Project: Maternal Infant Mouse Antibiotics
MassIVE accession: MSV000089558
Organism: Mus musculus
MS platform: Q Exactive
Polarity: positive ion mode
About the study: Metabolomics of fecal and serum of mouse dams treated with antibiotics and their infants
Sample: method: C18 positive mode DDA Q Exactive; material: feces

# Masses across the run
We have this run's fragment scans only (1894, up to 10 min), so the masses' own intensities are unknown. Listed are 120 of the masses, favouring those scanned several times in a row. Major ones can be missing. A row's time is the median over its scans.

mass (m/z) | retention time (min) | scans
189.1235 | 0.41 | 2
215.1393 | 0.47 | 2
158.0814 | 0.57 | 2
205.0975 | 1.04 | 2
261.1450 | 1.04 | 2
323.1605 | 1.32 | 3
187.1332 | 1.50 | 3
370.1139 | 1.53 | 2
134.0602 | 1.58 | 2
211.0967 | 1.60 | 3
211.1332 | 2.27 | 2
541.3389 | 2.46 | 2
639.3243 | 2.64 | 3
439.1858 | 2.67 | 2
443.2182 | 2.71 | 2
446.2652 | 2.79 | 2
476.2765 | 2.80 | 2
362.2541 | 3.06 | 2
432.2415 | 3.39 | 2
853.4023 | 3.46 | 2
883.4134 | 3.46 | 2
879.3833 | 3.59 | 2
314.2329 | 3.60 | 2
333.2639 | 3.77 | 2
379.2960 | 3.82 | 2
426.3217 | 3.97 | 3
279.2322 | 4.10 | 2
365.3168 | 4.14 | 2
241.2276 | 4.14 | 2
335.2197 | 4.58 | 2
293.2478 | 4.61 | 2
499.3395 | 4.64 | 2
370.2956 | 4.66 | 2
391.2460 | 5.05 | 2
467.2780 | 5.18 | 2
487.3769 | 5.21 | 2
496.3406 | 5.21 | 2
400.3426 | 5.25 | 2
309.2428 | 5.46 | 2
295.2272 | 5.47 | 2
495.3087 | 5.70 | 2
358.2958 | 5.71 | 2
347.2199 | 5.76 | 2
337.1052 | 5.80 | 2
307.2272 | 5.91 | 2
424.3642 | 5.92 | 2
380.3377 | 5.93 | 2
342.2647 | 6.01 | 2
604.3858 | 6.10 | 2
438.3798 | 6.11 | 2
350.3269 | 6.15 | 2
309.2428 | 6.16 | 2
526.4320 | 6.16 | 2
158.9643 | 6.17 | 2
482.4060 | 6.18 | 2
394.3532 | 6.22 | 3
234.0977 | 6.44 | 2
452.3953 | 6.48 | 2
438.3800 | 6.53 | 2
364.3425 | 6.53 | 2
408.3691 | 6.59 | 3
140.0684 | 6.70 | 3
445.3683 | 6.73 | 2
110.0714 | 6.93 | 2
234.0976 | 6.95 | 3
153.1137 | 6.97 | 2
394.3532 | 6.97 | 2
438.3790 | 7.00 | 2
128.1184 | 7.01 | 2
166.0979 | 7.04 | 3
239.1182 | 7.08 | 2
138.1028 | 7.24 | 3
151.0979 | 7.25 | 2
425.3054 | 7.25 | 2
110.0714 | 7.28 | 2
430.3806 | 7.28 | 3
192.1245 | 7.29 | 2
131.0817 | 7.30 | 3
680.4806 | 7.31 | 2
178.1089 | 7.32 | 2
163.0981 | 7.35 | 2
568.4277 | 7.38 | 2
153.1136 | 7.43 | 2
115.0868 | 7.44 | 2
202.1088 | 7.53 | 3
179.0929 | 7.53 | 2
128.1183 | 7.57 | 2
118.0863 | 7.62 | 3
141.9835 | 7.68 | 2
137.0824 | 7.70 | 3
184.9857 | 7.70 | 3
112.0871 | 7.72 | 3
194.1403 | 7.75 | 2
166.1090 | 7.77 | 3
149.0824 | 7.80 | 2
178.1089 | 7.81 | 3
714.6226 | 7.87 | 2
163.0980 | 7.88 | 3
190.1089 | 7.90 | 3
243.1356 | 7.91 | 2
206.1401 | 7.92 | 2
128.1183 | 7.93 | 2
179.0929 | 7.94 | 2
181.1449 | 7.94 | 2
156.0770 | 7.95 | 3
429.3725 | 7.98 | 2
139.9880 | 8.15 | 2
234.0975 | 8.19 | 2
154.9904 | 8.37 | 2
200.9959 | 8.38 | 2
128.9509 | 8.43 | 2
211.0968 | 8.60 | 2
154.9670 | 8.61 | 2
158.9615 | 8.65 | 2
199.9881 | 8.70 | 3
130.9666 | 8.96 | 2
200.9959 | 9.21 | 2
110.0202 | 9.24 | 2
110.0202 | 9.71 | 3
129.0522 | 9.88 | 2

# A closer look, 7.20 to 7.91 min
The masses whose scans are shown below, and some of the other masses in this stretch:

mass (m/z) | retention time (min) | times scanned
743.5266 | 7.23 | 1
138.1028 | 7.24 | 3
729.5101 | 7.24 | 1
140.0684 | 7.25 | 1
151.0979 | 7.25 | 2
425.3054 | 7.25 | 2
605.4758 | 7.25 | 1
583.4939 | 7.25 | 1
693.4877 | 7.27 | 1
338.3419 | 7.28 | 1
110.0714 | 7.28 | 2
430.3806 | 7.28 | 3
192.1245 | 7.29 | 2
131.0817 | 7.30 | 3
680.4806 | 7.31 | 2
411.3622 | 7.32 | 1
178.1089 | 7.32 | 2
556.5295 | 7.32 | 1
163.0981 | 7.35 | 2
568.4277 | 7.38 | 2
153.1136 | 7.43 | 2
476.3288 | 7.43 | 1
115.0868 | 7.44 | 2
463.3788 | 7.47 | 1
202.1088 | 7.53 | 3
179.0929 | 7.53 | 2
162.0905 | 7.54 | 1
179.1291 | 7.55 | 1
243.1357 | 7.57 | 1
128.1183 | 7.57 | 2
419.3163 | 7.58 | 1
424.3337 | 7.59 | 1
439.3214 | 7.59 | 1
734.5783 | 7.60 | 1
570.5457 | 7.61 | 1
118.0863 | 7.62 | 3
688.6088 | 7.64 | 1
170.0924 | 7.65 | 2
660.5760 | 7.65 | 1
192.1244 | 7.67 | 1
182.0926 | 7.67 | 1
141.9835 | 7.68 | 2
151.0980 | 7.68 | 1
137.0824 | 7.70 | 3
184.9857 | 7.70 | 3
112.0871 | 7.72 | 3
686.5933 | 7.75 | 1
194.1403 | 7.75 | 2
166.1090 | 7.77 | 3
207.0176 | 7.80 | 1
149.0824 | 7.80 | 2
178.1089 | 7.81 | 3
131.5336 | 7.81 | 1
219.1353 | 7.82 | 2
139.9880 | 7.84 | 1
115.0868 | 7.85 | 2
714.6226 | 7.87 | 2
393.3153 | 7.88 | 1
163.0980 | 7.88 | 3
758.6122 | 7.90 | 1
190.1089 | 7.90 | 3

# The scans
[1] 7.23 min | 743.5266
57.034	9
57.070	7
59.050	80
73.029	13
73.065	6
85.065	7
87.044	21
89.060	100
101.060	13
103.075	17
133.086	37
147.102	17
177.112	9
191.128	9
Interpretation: By mass alone: 147.102 C7H15O3+, 133.086 C6H13O3+, 103.075 C5H11O2+, 101.060 C5H9O2+, 89.060 C4H9O2+, 87.044 C4H7O2+, 85.065 C5H9O+, 73.065 C4H9O+, 73.029 C3H5O2+, 59.050 C3H7O+, 57.070 C4H9+, 57.034 C3H5O+. No confident formula. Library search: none.

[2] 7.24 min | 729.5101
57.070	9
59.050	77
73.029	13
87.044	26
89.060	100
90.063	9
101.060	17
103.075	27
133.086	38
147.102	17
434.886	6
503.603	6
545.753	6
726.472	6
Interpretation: By mass alone: 147.102 C7H15O3+, 133.086 C6H13O3+, 103.075 C5H11O2+, 101.060 C5H9O2+, 89.060 C4H9O2+, 87.044 C4H7O2+, 73.029 C3H5O2+, 59.050 C3H7O+, 57.070 C4H9+. No confident formula. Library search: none.

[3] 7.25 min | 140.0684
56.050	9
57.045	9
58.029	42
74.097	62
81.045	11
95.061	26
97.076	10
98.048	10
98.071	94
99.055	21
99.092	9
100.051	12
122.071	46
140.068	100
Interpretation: The ion is C5H11NNaO2+. This ion alone may not settle the call.

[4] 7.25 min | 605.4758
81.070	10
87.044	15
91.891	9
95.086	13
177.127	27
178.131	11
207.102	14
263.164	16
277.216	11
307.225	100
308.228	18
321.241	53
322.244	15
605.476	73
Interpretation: By mass alone: 95.086 C7H11+, 87.044 C4H7O2+, 81.070 C6H9+. No confident formula. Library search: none.

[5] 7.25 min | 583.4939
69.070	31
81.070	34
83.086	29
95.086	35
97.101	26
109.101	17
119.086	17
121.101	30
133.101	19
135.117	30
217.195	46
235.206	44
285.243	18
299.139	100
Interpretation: By mass alone: 135.117 C10H15+, 133.101 C10H13+, 121.101 C9H13+, 119.086 C9H11+, 109.101 C8H13+, 97.101 C7H13+, 95.086 C7H11+, 83.086 C6H11+, 81.070 C6H9+, 69.070 C5H9+. No confident formula. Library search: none.

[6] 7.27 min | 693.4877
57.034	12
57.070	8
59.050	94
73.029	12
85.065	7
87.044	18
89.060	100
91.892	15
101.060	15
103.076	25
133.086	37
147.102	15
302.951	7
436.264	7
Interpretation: By mass alone: 147.102 C7H15O3+, 133.086 C6H13O3+, 103.076 C5H11O2+, 101.060 C5H9O2+, 89.060 C4H9O2+, 87.044 C4H7O2+, 85.065 C5H9O+, 73.029 C3H5O2+, 59.050 C3H7O+, 57.070 C4H9+. No confident formula. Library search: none.

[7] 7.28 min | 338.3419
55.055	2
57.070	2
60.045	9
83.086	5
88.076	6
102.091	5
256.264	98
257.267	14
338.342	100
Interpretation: [M+H]+ of C22H43NO; probably N-cyclohexylhexadecanamide, CCCCCCCCCCCCCCCC(=O)NC1CCCCC1 or a near isomer. Class: Fatty Acyls.
Assigned peaks: 60.045 C2H6NO+; 83.086 C6H11+; 88.076 C4H10NO+; 102.091 C5H12NO+; 256.264 C16H34NO+ (loss of C6H10); 338.342 precursor

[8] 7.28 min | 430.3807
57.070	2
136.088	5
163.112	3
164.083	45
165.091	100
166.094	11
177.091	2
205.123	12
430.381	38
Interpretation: By mass alone: 165.091 C10H13O2+. No confident formula. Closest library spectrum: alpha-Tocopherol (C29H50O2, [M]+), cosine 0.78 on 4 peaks; too weak to name it.

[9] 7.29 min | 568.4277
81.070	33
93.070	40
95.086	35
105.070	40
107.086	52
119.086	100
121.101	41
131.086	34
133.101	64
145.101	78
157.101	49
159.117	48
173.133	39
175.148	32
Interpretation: Best ion formula, uncertain: C36H59NO2P+. This ion alone may not settle the call.

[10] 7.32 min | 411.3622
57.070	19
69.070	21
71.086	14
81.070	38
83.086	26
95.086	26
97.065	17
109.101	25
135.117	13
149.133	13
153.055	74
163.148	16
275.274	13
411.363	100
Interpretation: The ion is C29H47O+. A better scan would help confirm this.
Assigned peaks: 57.070 C4H9+; 69.070 C5H9+; 71.086 C5H11+; 81.070 C6H9+; 83.086 C6H11+; 95.086 C7H11+; 97.065 C6H9O+; 109.101 C8H13+; 135.117 C10H15+; 149.133 C11H17+; 163.148 C12H19+; 275.274 C20H35+ (loss of C9H12O); 411.363 precursor
Chance of each structure for C29H46O [M+H]+: CCC(CCC(C)C1CCC2C3CC=C4CC(=O)C=CC4(C)C3CCC12C)C(C)C: 0.13; Stigmasta-3,5-dien-7-one, CCC(CCC(C)C1CCC2C3C(=O)C=C4C=CCCC4(C)C3CCC12C)C(C)C: 0.09; none of these: 0.78

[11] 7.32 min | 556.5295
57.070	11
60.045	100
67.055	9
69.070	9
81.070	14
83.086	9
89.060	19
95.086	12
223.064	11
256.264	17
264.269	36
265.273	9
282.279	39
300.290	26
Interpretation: A weak lead: Cer 34:0;O3, C34H69NO4, [M+H]+.
Assigned peaks: 57.070 C4H9+; 60.045 C2H6NO+; 67.055 C5H7+; 69.070 C5H9+; 81.070 C6H9+; 83.086 C6H11+; 95.086 C7H11+; 256.264 C16H34NO+; 264.269 C18H34N+; 282.279 C18H36NO+; 300.290 C18H38NO2+

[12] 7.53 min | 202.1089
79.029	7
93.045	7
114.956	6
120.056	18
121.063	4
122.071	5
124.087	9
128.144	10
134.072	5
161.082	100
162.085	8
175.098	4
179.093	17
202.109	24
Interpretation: The ion is C10H12N5+.
Assigned peaks: 79.029 C4H3N2+ (loss of C6H9N3); 93.045 C5H5N2+ (loss of C5H7N3); 120.056 C6H6N3+ (loss of C4H6N2); 122.071 C6H8N3+ (loss of C4H4N2); 124.087 C6H10N3+ (loss of C4H2N2); 134.072 C7H8N3+ (loss of C3H4N2); 161.082 C8H9N4+ (loss of C2H3N); 175.098 C9H11N4+ (loss of HCN); 202.109 precursor

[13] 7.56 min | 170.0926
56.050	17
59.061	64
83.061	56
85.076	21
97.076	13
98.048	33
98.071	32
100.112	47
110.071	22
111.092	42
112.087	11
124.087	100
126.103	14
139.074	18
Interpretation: Ion C7H12N3O2+, likely [M+H]+ of C7H11N3O2; structure open.
Assigned peaks: 56.050 C3H6N+ (loss of C4H6N2O2); 59.061 C2H7N2+ (loss of C5H5NO2); 83.061 C4H7N2+ (loss of C3H5NO2); 85.076 C4H9N2+ (loss of C3H3NO2); 97.076 C5H9N2+ (loss of C2H3NO2); 98.071 C4H8N3+ (loss of C3H4O2); 110.071 C5H8N3+ (loss of C2H4O2); 111.092 C6H11N2+ (loss of CHNO2); 112.087 C5H10N3+ (loss of C2H2O2); 124.087 C6H10N3+ (loss of CH2O2); 126.103 C6H12N3+ (loss of CO2); 139.074 C6H9N3O+•

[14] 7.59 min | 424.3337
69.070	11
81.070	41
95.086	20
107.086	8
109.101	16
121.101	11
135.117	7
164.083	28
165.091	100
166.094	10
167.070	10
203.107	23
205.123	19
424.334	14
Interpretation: Formula only (level 4): ion C29H44O2+; adduct uncertain.
Assigned peaks: 69.070 C5H9+; 81.070 C6H9+; 95.086 C7H11+; 107.086 C8H11+; 109.101 C8H13+; 121.101 C9H13+; 135.117 C10H15+; 164.083 C10H12O2+•; 165.091 C10H13O2+; 203.107 C13H15O2+; 205.123 C13H17O2+; 424.334 precursor

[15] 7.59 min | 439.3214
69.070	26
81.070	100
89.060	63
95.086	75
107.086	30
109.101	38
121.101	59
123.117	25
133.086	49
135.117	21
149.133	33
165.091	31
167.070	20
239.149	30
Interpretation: The ion is C29H43O3+. Class: Prenol lipids.
Assigned peaks: 69.070 C5H9+; 81.070 C6H9+; 95.086 C7H11+; 107.086 C8H11+; 109.101 C8H13+; 121.101 C9H13+; 123.117 C9H15+; 135.117 C10H15+; 149.133 C11H17+; 165.091 C10H13O2+; 167.070 C9H11O3+
Chance of each structure: CC(C)=CCCC(C)=CCCC(C)=CCCC(C)(O)CCC12OC1(C)C(=O)C(C)=C(C)C2=O as [M+H-H2O]+: 0.18; CC(C)=CCCC(C)=CCCC(C)=CCCC(C)(O)CCC1=C(C)C(=O)C2(C)OC2(C)C1=O as [M+H-H2O]+: 0.07; CC(C)=CCCC(C)=CCCC(C)=CCCC1(C)CCc2c(C=O)c(O)c(C)c(C)c2O1 as [M+H]+: 0.07; none of these: 0.68

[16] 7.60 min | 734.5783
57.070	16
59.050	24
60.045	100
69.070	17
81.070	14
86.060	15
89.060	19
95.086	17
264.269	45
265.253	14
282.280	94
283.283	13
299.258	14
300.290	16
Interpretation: Ion C40H80NO10+, likely [M+H]+ of C40H79NO10; structure open.
Assigned peaks: 57.070 C4H9+; 59.050 C3H7O+; 60.045 C2H6NO+; 69.070 C5H9+; 81.070 C6H9+; 86.060 C4H8NO+; 95.086 C7H11+; 264.269 C18H34N+; 265.253 C18H33O+; 282.280 C18H36NO+; 299.258 C18H35O3+; 300.290 C18H38NO2+

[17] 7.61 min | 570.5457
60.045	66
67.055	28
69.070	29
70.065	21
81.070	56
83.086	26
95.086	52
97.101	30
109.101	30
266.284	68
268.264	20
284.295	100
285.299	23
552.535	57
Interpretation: Ion C35H72NO4+, likely [M+H]+ of C35H71NO4; structure open. Class: Sphingolipids.
Assigned peaks: 60.045 C2H6NO+; 67.055 C5H7+; 69.070 C5H9+; 70.065 C4H8N+; 81.070 C6H9+; 83.086 C6H11+; 95.086 C7H11+; 97.101 C7H13+; 109.101 C8H13+; 266.284 C18H36N+; 268.264 C17H34NO+; 284.295 C18H38NO+; 552.535 C35H70NO3+ (loss of H2O)

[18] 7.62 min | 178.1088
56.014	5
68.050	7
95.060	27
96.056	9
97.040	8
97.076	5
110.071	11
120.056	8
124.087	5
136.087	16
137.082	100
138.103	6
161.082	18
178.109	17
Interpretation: The ion is C8H12N5+.
Assigned peaks: 68.050 C4H6N+ (loss of C4H6N4); 95.060 C5H7N2+ (loss of C3H5N3); 96.056 C4H6N3+ (loss of C4H6N2); 97.076 C5H9N2+ (loss of C3H3N3); 110.071 C5H8N3+ (loss of C3H4N2); 120.056 C6H6N3+ (loss of C2H6N2); 124.087 C6H10N3+ (loss of C2H2N2); 136.087 C7H10N3+ (loss of CH2N2); 137.082 C6H9N4+ (loss of C2H3N); 138.103 C7H12N3+ (loss of CN2); 161.082 C8H9N4+ (loss of NH3); 178.109 precursor

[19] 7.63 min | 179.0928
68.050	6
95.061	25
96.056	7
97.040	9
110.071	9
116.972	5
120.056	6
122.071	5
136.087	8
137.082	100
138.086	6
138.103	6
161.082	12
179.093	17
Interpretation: The ion is C8H11N4O+.
Assigned peaks: 68.050 C4H6N+ (loss of C4H5N3O); 95.061 C5H7N2+ (loss of C3H4N2O); 96.056 C4H6N3+ (loss of C4H5NO); 97.040 C4H5N2O+ (loss of C4H6N2); 110.071 C5H8N3+ (loss of C3H3NO); 120.056 C6H6N3+ (loss of C2H5NO); 122.071 C6H8N3+ (loss of C2H3NO); 136.087 C7H10N3+ (loss of HNCO); 137.082 C6H9N4+ (loss of C2H2O); 161.082 C8H9N4+ (loss of H2O); 179.093 precursor

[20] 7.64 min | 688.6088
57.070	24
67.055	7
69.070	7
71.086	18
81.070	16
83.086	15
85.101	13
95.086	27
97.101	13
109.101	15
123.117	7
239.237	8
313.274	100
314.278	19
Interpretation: Ion C40H82NO7+, likely [M+NH4]+ of C40H78O7; structure open. Class: Glycerolipids.
Assigned peaks: 57.070 C4H9+; 67.055 C5H7+; 69.070 C5H9+; 71.086 C5H11+; 81.070 C6H9+; 83.086 C6H11+; 85.101 C6H13+; 95.086 C7H11+; 97.101 C7H13+; 109.101 C8H13+; 123.117 C9H15+; 239.237 C16H31O+; 313.274 C19H37O3+
Chance of each structure for C40H78O7 [M+NH4]+: CCCCCCCCCCCCCCCCCC(=O)OCC(O)COCC(O)COC(=O)CCCCCCCCCCCCCCC (in silico): 0.06; CCCCCCCCCCCCCCCCCC(=O)OCC(COC(=O)CCCCCCCCCCCCCCC)OCC(O)CO: 0.04; CCCCCCCCCCCCCCCCCC(=O)OCC(CO)OC(CO)COC(=O)CCCCCCCCCCCCCCC: 0.04; none of these: 0.86

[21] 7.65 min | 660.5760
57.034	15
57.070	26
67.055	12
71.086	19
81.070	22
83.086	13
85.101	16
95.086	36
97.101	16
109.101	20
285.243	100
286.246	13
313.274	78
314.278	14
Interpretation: Ion C38H78NO7+, likely [M+NH4]+ of C38H74O7; structure open. Class: Glycerolipids.
Assigned peaks: 57.034 C3H5O+; 57.070 C4H9+; 67.055 C5H7+; 71.086 C5H11+; 81.070 C6H9+; 83.086 C6H11+; 85.101 C6H13+; 95.086 C7H11+; 97.101 C7H13+; 109.101 C8H13+; 285.243 C17H33O3+; 313.274 C19H37O3+

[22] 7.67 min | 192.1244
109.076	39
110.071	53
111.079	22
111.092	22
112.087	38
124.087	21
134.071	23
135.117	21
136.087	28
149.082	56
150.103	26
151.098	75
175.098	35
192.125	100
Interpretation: The ion is C9H14N5+.
Assigned peaks: 109.076 C6H9N2+ (loss of C3H5N3); 110.071 C5H8N3+ (loss of C4H6N2); 111.092 C6H11N2+ (loss of C3H3N3); 112.087 C5H10N3+ (loss of C4H4N2); 124.087 C6H10N3+ (loss of C3H4N2); 134.071 C7H8N3+ (loss of C2H6N2); 136.087 C7H10N3+ (loss of C2H4N2); 149.082 C7H9N4+ (loss of C2H5N); 150.103 C8H12N3+ (loss of CH2N2); 151.098 C7H11N4+ (loss of C2H3N); 175.098 C9H11N4+ (loss of NH3); 192.125 precursor

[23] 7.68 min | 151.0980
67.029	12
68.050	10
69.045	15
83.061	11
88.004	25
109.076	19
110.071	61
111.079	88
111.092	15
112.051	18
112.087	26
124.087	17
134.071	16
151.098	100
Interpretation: The ion is C7H11N4+.
Assigned peaks: 67.029 C3H3N2+ (loss of C4H8N2); 68.050 C4H6N+ (loss of C3H5N3); 69.045 C3H5N2+ (loss of C4H6N2); 83.061 C4H7N2+ (loss of C3H4N2); 109.076 C6H9N2+ (loss of CH2N2); 110.071 C5H8N3+ (loss of C2H3N); 111.092 C6H11N2+ (loss of CN2); 112.087 C5H10N3+ (loss of C2HN); 124.087 C6H10N3+ (loss of HCN); 134.071 C7H8N3+ (loss of NH3); 151.098 precursor

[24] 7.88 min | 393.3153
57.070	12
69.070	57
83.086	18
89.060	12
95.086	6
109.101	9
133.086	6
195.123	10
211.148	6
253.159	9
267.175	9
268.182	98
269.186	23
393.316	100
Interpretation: The ion is C28H41O+.
Assigned peaks: 57.070 C4H9+; 69.070 C5H9+; 83.086 C6H11+; 95.086 C7H11+; 109.101 C8H13+; 211.148 C16H19+ (loss of C12H22O); 253.159 C18H21O+ (loss of C10H20); 267.175 C19H23O+ (loss of C9H18); 268.182 C19H24O+•; 393.316 precursor

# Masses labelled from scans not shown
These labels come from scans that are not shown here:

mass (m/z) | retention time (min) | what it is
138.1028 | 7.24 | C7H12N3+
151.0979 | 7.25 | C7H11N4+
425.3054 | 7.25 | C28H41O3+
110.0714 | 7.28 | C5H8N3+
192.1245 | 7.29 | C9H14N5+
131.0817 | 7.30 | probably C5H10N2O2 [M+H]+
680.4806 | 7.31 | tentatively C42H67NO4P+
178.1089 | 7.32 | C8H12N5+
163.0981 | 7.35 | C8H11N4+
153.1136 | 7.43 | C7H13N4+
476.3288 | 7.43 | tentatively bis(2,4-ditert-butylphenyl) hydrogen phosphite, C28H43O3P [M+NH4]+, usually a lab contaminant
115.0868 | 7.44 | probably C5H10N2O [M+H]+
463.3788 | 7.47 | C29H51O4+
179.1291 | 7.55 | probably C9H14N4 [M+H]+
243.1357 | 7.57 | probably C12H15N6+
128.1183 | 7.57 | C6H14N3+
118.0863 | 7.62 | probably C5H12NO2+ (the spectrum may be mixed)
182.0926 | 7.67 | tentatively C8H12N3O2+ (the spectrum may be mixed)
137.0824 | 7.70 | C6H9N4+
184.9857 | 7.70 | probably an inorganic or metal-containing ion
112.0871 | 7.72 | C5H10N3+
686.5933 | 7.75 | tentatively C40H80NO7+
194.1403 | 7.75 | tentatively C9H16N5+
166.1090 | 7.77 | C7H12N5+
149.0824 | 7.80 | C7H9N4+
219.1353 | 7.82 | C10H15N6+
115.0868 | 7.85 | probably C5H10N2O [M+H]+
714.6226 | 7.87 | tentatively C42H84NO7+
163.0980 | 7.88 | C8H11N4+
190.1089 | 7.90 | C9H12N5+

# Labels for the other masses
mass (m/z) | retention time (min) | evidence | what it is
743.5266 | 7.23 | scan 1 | no label
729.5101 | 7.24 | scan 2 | no label
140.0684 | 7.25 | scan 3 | probably C5H11NNaO2+
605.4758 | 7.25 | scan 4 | no label
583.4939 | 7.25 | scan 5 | no label
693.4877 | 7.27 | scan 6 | no label
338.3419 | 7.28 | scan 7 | likely N-cyclohexylhexadecanamide or an isomer, C22H43NO [M+H]+, usually a lab contaminant
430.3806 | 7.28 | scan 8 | no label
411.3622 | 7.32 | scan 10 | probably C29H47O+
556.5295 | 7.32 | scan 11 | tentatively Cer 34:0;O3, C34H69NO4 [M+H]+
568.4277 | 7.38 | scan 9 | tentatively C36H59NO2P+
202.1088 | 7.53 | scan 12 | C10H12N5+
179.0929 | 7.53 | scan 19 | C8H11N4O+
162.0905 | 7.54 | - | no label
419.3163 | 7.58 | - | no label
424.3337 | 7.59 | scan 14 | C29H44O2+
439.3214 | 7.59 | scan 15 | C29H43O3+
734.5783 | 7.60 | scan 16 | probably C40H79NO10 [M+H]+
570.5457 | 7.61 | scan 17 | probably C35H71NO4 [M+H]+
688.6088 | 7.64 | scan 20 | probably C40H78O7 [M+NH4]+
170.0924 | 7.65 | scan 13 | probably C7H11N3O2 [M+H]+
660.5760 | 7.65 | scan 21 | probably C38H74O7 [M+NH4]+
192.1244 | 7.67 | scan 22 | C9H14N5+
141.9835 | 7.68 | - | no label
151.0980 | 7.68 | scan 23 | C7H11N4+
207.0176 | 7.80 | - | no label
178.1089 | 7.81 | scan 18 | C8H12N5+
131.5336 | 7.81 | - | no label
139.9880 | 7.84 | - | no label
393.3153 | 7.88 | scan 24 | C28H41O+
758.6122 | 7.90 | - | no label